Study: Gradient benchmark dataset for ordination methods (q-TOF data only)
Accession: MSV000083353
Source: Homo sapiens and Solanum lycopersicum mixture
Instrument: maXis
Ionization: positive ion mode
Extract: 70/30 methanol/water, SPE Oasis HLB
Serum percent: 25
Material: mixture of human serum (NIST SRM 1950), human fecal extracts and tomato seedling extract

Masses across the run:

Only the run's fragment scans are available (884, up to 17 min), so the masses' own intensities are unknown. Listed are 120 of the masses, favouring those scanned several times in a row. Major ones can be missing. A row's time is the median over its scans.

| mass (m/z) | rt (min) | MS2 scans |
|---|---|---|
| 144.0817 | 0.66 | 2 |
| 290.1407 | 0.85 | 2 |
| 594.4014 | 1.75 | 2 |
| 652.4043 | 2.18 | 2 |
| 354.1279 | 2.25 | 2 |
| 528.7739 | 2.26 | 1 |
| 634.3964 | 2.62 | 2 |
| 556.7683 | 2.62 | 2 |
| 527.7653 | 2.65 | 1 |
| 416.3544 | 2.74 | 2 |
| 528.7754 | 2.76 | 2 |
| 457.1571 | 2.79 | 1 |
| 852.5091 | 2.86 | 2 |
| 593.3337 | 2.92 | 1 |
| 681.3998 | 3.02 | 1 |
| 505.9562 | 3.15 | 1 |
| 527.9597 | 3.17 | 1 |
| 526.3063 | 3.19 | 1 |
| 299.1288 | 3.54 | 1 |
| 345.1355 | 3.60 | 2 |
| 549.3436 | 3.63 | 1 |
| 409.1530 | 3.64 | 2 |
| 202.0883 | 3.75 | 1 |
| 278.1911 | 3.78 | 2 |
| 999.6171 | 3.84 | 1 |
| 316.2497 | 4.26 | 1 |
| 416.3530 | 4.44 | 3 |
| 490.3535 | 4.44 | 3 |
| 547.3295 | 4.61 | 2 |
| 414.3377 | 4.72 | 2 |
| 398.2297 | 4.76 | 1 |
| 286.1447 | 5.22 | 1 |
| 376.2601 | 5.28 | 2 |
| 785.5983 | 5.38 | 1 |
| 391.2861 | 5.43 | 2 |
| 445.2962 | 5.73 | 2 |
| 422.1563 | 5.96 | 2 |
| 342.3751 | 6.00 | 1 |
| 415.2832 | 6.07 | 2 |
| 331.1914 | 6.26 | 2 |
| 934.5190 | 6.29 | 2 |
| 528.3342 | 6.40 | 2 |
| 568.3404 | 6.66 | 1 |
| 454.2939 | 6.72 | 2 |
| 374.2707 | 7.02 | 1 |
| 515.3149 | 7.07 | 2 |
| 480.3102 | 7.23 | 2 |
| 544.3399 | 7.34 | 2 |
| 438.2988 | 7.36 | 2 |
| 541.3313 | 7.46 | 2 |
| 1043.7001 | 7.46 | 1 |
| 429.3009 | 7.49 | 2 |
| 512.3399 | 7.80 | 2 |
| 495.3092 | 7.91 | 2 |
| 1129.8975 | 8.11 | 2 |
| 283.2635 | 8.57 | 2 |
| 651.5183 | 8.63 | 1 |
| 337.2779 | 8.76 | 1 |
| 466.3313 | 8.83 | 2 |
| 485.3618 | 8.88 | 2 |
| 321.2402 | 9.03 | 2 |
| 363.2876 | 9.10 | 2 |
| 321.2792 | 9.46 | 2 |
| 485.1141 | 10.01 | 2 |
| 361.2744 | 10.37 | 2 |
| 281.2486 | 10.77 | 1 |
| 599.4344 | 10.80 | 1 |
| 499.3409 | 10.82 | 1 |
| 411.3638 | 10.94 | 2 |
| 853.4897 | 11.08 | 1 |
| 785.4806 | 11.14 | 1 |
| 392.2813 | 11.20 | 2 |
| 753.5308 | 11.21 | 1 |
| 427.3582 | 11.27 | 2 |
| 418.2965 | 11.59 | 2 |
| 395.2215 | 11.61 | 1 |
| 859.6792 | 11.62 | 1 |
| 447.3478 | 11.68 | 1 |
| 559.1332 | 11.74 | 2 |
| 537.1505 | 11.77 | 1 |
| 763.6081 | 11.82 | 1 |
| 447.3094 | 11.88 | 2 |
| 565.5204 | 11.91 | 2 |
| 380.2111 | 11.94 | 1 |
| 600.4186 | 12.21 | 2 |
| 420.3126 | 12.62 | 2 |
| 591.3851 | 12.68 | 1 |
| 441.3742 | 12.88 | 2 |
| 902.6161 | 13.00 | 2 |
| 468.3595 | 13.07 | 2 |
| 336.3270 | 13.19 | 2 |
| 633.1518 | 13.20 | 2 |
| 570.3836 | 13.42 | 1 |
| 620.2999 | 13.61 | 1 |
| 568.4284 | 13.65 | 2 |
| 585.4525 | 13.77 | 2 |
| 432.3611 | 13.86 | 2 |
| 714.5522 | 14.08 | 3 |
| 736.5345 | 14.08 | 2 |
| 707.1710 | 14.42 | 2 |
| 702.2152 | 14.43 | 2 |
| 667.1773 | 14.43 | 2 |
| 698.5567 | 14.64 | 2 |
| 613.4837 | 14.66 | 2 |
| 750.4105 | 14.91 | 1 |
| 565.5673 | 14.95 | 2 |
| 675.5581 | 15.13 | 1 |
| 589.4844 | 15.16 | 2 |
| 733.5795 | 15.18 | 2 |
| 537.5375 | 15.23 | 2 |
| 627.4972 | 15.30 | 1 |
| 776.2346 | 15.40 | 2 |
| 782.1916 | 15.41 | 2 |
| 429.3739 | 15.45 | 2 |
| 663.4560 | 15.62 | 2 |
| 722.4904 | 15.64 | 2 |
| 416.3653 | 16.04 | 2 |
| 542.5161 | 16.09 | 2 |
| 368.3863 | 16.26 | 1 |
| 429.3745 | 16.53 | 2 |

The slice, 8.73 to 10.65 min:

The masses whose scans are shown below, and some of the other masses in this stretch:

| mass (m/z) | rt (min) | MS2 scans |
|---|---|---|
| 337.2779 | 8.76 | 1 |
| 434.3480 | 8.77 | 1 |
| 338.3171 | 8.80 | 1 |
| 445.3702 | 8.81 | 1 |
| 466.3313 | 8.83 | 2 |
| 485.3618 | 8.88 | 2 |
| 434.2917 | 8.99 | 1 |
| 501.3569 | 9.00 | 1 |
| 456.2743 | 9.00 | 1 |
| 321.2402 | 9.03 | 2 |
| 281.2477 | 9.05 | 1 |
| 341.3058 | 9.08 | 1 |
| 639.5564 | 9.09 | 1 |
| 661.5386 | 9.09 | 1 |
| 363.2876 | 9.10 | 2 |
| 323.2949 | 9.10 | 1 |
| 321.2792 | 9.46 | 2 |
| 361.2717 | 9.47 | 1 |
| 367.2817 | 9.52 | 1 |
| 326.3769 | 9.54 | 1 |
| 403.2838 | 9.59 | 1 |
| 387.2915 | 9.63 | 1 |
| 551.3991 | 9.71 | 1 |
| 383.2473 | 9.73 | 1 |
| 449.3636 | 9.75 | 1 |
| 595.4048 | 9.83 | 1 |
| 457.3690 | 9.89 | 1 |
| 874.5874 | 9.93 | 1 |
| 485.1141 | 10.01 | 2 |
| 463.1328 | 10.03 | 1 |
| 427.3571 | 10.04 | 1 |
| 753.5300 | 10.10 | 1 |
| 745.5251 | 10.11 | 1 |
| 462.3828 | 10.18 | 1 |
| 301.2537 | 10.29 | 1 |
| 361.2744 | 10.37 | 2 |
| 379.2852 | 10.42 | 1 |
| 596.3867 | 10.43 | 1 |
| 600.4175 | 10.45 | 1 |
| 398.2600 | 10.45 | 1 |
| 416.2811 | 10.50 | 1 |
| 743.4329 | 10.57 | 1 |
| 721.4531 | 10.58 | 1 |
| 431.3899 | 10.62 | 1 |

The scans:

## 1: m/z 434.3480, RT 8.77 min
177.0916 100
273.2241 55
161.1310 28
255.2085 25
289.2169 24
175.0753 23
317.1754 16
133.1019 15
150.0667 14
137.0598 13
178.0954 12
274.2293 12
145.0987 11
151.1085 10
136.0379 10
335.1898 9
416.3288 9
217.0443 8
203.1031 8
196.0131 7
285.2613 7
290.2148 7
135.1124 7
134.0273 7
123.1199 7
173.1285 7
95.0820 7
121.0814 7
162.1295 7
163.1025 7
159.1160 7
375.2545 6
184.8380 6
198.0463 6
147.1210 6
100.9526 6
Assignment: Fragments with one fitting formula: 135.1124 C5H15N2O2+, 133.1019 C10H13+.

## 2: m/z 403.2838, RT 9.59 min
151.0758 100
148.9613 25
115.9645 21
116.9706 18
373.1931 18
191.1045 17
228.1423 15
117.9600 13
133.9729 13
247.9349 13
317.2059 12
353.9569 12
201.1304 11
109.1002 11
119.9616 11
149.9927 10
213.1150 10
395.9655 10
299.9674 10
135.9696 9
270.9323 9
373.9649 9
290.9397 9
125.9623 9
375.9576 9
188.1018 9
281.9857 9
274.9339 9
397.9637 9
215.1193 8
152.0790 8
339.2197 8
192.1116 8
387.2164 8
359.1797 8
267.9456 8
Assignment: Best ion formula, uncertain: C25H39O4+. A better scan would help confirm this. Some main peaks are unassigned, so the spectrum may be mixed.

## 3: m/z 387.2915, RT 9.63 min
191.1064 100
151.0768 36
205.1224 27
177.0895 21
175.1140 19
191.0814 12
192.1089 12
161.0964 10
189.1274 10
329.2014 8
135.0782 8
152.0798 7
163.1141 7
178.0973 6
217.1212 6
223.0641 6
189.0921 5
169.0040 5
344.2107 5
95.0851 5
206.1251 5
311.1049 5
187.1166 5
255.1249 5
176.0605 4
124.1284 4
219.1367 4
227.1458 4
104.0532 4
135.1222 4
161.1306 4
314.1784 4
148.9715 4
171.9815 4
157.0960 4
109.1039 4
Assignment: Best ion formula, uncertain: C25H39O3+. A better scan would help confirm this.
Peaks:
  95.0851 = C7H11+
  161.0964 = C11H13O+
  189.0921 = C12H13O2+ loss of C13H26O
  189.1274 = C13H17O+ loss of C12H22O2
  191.1064 = C12H15O2+ loss of C13H24O
  205.1224 = C13H17O2+ loss of C12H22O
Possible structures (probability):
  11'-Carboxy-gamma-chromanol, Cc1c(O)cc2c(c1C)OC(C)(CCCC(C)CCCC(C)CCC(=O)O)CC2 as [M+H-H2O]+: 0.08
  CCCCCCCC=CCC1(C)CCc2c(C)c(OC(C)=O)c(C)c(C)c2O1 as [M+H]+: 0.07
  CC(=O)C(C)CCCC(C)=CCCC1(C)CCc2c(C)c(O)c(C)c(C)c2O1 as [M+H]+: 0.04
  none of these: 0.81

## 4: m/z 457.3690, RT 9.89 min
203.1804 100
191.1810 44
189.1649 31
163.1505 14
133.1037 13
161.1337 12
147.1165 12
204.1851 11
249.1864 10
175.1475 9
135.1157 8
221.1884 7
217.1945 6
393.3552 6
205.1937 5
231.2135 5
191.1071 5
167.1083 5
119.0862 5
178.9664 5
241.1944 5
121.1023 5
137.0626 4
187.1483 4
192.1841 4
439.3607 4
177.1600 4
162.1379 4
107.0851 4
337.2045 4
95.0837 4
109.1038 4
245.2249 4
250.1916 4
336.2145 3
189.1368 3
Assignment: Tentatively Oleanolic acid, CC1(C)CCC2(C(=O)O)CCC3(C)C(=CCC4C5(C)CCC(O)C(C)(C)C5CCC43C)C2C1 or a related isomer (C30H48O3, [M+H]+). Class: Prenol lipids.
Peaks:
  107.0851 = C8H11+
  119.0862 = C9H11+
  121.1023 = C9H13+
  147.1165 = C11H15+
  161.1337 = C12H17+
  175.1475 = C13H19+
  187.1483 = C14H19+
  189.1649 = C14H21+
  191.1071 = C12H15O2+
  203.1804 = C15H23+
  217.1945 = C16H25+
  241.1944 = C18H25+
  249.1864 = C16H25O2+
Possible structures for C30H48O3 [M+H]+ (probability):
  Oleanolic acid, CC1(C)CCC2(C(=O)O)CCC3(C)C(=CCC4C5(C)CCC(O)C(C)(C)C5CCC43C)C2C1: 0.11
  Ursolic acid, CC1CCC2(C(=O)O)CCC3(C)C(=CCC4C5(C)CCC(O)C(C)(C)C5CCC43C)C2C1C: 0.11
  Katonic acid, CC1(C(=O)O)CCC2(C)CCC3(C)C(=CCC4C5(C)CCC(O)C(C)(C)C5CCC43C)C2C1: 0.07
  Ursolic acid (Malol), CC1CC(C(=O)O)C2CCC3(C)C(=CCC4C5(C)CCC(O)C(C)(C)C5CCC43C)C2C1C: 0.05
  Oleanolic Acid (Caryophyllin), CC1(C)CC(C(=O)O)C2CCC3(C)C(=CCC4C5(C)CCC(O)C(C)(C)C5CCC43C)C2C1: 0.05
  none of these: 0.61

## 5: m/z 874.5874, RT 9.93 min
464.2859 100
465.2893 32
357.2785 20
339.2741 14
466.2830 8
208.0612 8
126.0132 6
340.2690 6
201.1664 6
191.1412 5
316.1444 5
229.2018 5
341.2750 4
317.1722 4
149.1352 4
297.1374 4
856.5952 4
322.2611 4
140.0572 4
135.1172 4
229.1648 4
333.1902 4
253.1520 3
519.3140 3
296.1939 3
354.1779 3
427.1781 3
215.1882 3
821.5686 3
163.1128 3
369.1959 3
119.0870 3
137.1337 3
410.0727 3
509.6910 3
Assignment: Ion C50H84NO9S+, likely [M+H]+ of C50H83NO9S; structure open. Class: Steroids and steroid derivatives.
Peaks:
  201.1664 = C12H25S+
  208.0612 = C10H10NO4+
  297.1374 = C12H25O6S+
  316.1444 = C11H26NO7S+
  339.2741 = C21H39OS+
  340.2690 = C20H38NOS+
  357.2785 = C24H37O2+
Possible structures for C50H83NO9S [M+H]+ (probability):
  CC(CCC(=O)OC1CCC2(C)C(CCC3C2CC(O)C2(C)C(C(C)CCC(=O)NCCS(=O)(=O)O)CCC32)C1)C1CCC2C3C(O)CC4CC(O)CCC4(C)C3CCC12C: 0.21
  CC(CCC(=O)OC1CCC2(C)C(C1)CC(O)C1C2CCC2(C)C(C(C)CCC(=O)NCCS(=O)(=O)O)CCC12)C1CCC2C3C(O)CC4CC(O)CCC4(C)C3CCC12C: 0.15
  CC(CCC(=O)OC1CCC2(C)C(CCC3C2CC(O)C2(C)C(C(C)CCC(=O)NCCS(=O)(=O)O)CCC32)C1)C1CCC2C3CCC4CC(O)CCC4(C)C3CC(O)C12C (in silico): 0.04
  CC(CCC(=O)OC1CC2CC(O)CCC2(C)C2CCC3(C)C(C(C)CCC(=O)NCCS(=O)(=O)O)CCC3C12)C1CCC2C3C(O)CC4CC(O)CCC4(C)C3CCC12C: 0.03
  none of these: 0.57

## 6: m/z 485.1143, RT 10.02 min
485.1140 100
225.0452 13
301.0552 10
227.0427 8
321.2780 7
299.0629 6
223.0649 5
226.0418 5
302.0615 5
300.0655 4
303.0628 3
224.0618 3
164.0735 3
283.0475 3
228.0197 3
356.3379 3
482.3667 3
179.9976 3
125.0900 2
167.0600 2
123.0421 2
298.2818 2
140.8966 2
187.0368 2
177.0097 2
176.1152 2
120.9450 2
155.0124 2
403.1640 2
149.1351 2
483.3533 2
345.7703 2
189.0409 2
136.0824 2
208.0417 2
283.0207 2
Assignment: Reads as siloxane background ion.

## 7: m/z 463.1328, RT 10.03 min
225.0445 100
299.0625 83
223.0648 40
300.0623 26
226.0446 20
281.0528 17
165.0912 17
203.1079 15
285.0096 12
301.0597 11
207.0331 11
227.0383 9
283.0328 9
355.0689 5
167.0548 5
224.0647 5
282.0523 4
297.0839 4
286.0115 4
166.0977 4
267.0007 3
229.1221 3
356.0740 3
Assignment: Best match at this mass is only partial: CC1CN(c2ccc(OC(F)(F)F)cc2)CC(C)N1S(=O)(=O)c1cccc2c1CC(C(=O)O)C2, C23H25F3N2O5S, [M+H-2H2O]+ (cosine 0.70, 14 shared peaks).

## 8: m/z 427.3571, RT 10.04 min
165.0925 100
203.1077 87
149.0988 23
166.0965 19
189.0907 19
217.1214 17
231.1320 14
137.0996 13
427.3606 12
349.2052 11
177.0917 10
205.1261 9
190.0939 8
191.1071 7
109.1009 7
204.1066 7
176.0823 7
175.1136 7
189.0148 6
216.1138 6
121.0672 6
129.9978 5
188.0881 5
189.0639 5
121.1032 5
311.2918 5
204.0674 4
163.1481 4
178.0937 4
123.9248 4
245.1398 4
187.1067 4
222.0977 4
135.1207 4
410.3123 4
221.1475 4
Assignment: Best ion formula, uncertain: C29H47O2+. Another ion of the same compound would help confirm this.

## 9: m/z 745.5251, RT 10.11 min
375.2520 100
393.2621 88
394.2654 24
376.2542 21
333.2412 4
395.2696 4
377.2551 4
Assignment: Tentative formulas, best first: C37H78O12P+ 0.14.

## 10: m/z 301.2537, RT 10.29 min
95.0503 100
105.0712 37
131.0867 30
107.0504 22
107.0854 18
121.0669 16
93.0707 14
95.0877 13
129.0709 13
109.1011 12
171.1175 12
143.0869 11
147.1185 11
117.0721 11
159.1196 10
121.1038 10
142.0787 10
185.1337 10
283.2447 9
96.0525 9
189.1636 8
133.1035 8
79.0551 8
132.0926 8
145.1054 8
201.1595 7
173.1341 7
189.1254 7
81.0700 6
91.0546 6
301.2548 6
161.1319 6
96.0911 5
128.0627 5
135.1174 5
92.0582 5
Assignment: Ion formula C21H33O+; adduct and structure open. Another ion of the same compound would help confirm this.

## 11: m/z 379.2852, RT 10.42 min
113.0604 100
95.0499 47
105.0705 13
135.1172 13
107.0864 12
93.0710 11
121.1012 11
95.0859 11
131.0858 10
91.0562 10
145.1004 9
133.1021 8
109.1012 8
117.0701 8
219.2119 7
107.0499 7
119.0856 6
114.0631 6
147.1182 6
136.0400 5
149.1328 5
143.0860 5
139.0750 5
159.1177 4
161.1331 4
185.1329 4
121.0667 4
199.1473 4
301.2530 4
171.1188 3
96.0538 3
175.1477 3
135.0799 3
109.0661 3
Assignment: Ion C23H39O4+, likely [M+H]+ of C23H38O4; structure open.
Peaks:
  93.0710 = C7H9+
  95.0499 = C6H7O+
  95.0859 = C7H11+
  105.0705 = C8H9+
  107.0499 = C7H7O+
  107.0864 = C8H11+
  109.1012 = C8H13+
  113.0604 = C6H9O2+
  117.0701 = C9H9+
  119.0856 = C9H11+
  121.1012 = C9H13+
  131.0858 = C10H11+
  133.1021 = C10H13+
  135.1172 = C10H15+
  139.0750 = C8H11O2+
  143.0860 = C11H11+
  149.1328 = C11H17+
  159.1177 = C12H15+
  161.1331 = C12H17+
  219.2119 = C16H27+ loss of C7H12O4
Possible structures for C23H38O4 [M+H]+ (probability):
  Persenone A, CCCCCC=CCC=CCCCCCC=CC(=O)CC(O)COC(C)=O: 0.49
  none of these: 0.51

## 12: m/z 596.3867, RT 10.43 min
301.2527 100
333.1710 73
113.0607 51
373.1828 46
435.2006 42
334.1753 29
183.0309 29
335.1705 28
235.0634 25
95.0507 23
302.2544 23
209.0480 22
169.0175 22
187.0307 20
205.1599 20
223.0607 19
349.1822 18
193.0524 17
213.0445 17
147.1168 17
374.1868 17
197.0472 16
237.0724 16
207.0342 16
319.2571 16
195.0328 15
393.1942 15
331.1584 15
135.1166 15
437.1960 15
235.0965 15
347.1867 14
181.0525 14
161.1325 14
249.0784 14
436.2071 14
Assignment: Fragments with one fitting formula: 161.1325 C12H17+, 147.1168 C11H15+, 135.1166 C10H15+, 113.0607 C6H9O2+.

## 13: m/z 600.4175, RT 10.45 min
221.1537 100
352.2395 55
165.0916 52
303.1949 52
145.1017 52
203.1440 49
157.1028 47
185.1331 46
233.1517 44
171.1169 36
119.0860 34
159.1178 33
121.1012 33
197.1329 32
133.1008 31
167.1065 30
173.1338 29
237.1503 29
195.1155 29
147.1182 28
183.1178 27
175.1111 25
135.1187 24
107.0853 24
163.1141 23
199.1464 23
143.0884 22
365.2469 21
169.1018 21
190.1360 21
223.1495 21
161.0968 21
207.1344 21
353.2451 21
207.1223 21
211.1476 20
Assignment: Fragments with one fitting formula: 173.1338 C13H17+, 171.1169 C13H15+, 169.1018 C13H13+, 159.1178 C12H15+, 145.1017 C11H13+, 133.1008 C10H13+, 121.1012 C9H13+, 119.0860 C9H11+, 107.0853 C8H11+.

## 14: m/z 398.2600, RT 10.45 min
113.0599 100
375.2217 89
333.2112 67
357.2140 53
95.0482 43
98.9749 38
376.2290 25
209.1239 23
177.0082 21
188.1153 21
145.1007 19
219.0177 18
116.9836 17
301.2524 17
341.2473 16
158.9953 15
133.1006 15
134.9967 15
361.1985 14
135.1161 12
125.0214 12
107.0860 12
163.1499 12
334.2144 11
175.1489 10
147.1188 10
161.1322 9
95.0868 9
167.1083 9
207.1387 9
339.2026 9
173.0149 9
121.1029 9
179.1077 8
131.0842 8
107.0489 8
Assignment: Fragments with one fitting formula: 161.1322 C12H17+, 145.1007 C11H13+, 133.1006 C10H13+, 107.0860 C8H11+.

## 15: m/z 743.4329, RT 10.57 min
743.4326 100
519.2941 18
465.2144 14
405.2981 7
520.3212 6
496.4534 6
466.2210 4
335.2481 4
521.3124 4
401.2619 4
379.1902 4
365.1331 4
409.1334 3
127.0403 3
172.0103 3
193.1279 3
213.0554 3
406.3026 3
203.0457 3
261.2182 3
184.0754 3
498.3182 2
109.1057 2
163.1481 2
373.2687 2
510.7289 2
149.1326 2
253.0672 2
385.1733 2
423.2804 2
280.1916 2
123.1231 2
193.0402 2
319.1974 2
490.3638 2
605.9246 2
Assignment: Fragments with one fitting formula: 163.1481 C12H19+, 149.1326 C11H17+.

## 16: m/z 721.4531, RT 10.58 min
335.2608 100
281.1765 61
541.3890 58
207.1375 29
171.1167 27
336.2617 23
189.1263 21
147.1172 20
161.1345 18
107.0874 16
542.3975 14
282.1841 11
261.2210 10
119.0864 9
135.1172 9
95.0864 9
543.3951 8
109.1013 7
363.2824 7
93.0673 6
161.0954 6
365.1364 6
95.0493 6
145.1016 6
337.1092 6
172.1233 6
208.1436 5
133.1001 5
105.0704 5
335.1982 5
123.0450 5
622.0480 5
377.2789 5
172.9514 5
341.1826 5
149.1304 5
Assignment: Neutral losses: C6H12O6 to 541.3890. Fragments with one fitting formula: 171.1167 C13H15+, 147.1172 C11H15+, 145.1016 C11H13+, 135.1172 C10H15+, 119.0864 C9H11+, 109.1013 C8H13+, 105.0704 C8H9+, 95.0864 C7H11+.

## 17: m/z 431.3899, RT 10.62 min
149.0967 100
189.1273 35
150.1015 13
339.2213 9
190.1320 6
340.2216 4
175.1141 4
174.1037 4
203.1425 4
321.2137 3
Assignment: Tentatively alpha-Tocopherol, Cc1c(C)c2c(c(C)c1O)CCC(C)(CCCC(C)CCCC(C)CCCC(C)C)O2 or a related isomer (C29H50O2, [M+H]+). A better scan would help confirm this.
Peaks:
  149.0967 = C10H13O+
  189.1273 = C13H17O+
Possible structures for C29H50O2 [M+H]+ (probability):
  alpha-Tocopherol, Cc1c(C)c2c(c(C)c1O)CCC(C)(CCCC(C)CCCC(C)CCCC(C)C)O2: 0.06
  Cc1cc(C)c2c(c1C)OC(C)(CCCC(C)CCCC(C)CCCC(C)C)C(O)C2: 0.05
  Cc1cc(C)c2c(c1C)OC(C)(CCCC(C)CCCC(C)CCCC(C)CO)CC2 (in silico): 0.05
  Cc1c(C)c2c(c(C)c1O)CC(C)(CCCC(C)CCCC(C)CCCC(C)C)OC2: 0.04
  none of these: 0.80

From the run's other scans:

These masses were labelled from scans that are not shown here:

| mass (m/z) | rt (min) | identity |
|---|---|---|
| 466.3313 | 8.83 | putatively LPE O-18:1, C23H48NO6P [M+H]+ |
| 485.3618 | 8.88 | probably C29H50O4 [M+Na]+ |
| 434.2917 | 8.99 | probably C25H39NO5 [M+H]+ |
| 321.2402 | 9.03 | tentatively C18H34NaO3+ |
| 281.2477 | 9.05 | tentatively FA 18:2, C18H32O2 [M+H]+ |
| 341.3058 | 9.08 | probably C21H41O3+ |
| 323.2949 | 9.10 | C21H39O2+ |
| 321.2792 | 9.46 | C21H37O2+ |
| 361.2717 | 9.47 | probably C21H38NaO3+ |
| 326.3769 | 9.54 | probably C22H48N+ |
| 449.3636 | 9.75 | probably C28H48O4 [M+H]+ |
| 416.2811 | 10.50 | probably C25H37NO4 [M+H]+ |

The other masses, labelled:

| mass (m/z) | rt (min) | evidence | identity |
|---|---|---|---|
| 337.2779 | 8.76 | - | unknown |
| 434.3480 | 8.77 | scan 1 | unknown |
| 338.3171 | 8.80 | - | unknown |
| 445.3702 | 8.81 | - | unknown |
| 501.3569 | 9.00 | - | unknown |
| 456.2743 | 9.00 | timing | probably [M+Na]+ of the molecule that gives 434.2917 (C25H39NO5) |
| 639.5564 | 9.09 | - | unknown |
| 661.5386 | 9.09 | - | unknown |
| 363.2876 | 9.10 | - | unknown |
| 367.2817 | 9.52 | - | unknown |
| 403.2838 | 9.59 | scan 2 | tentatively C25H39O4+ (the spectrum may be mixed) |
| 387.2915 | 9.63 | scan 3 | tentatively C25H39O3+ |
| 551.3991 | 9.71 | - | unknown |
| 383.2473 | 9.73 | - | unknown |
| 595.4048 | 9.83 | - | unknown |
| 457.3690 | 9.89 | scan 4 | tentatively Oleanolic acid or an isomer, C30H48O3 [M+H]+ |
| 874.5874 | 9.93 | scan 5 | probably C50H83NO9S [M+H]+ |
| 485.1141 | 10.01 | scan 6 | probably a siloxane background ion |
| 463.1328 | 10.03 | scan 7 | unknown |
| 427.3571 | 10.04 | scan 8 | tentatively C29H47O2+ |
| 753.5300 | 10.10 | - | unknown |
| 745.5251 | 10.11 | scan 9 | unknown |
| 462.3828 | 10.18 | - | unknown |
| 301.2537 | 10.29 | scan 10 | probably C21H33O+ |
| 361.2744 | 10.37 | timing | probably [M+H-H2O]+ of the molecule that gives 379.2852 (C23H38O4) |
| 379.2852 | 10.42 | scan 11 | probably C23H38O4 [M+H]+ |
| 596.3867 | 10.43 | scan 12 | unknown |
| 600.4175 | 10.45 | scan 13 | unknown |
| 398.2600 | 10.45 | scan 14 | unknown |
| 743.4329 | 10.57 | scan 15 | unknown |
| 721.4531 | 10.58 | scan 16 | unknown |
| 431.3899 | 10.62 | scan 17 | tentatively alpha-Tocopherol or an isomer, C29H50O2 [M+H]+ |

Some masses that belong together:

- At 8.99 min, 2 masses probably come from one molecule, C25H39NO5: 434.2917 [M+H]+ and 456.2743 [M+Na]+.
- At 10.42 min, 2 masses probably come from one molecule, C23H38O4: 379.2852 [M+H]+ and 361.2744 [M+H-H2O]+.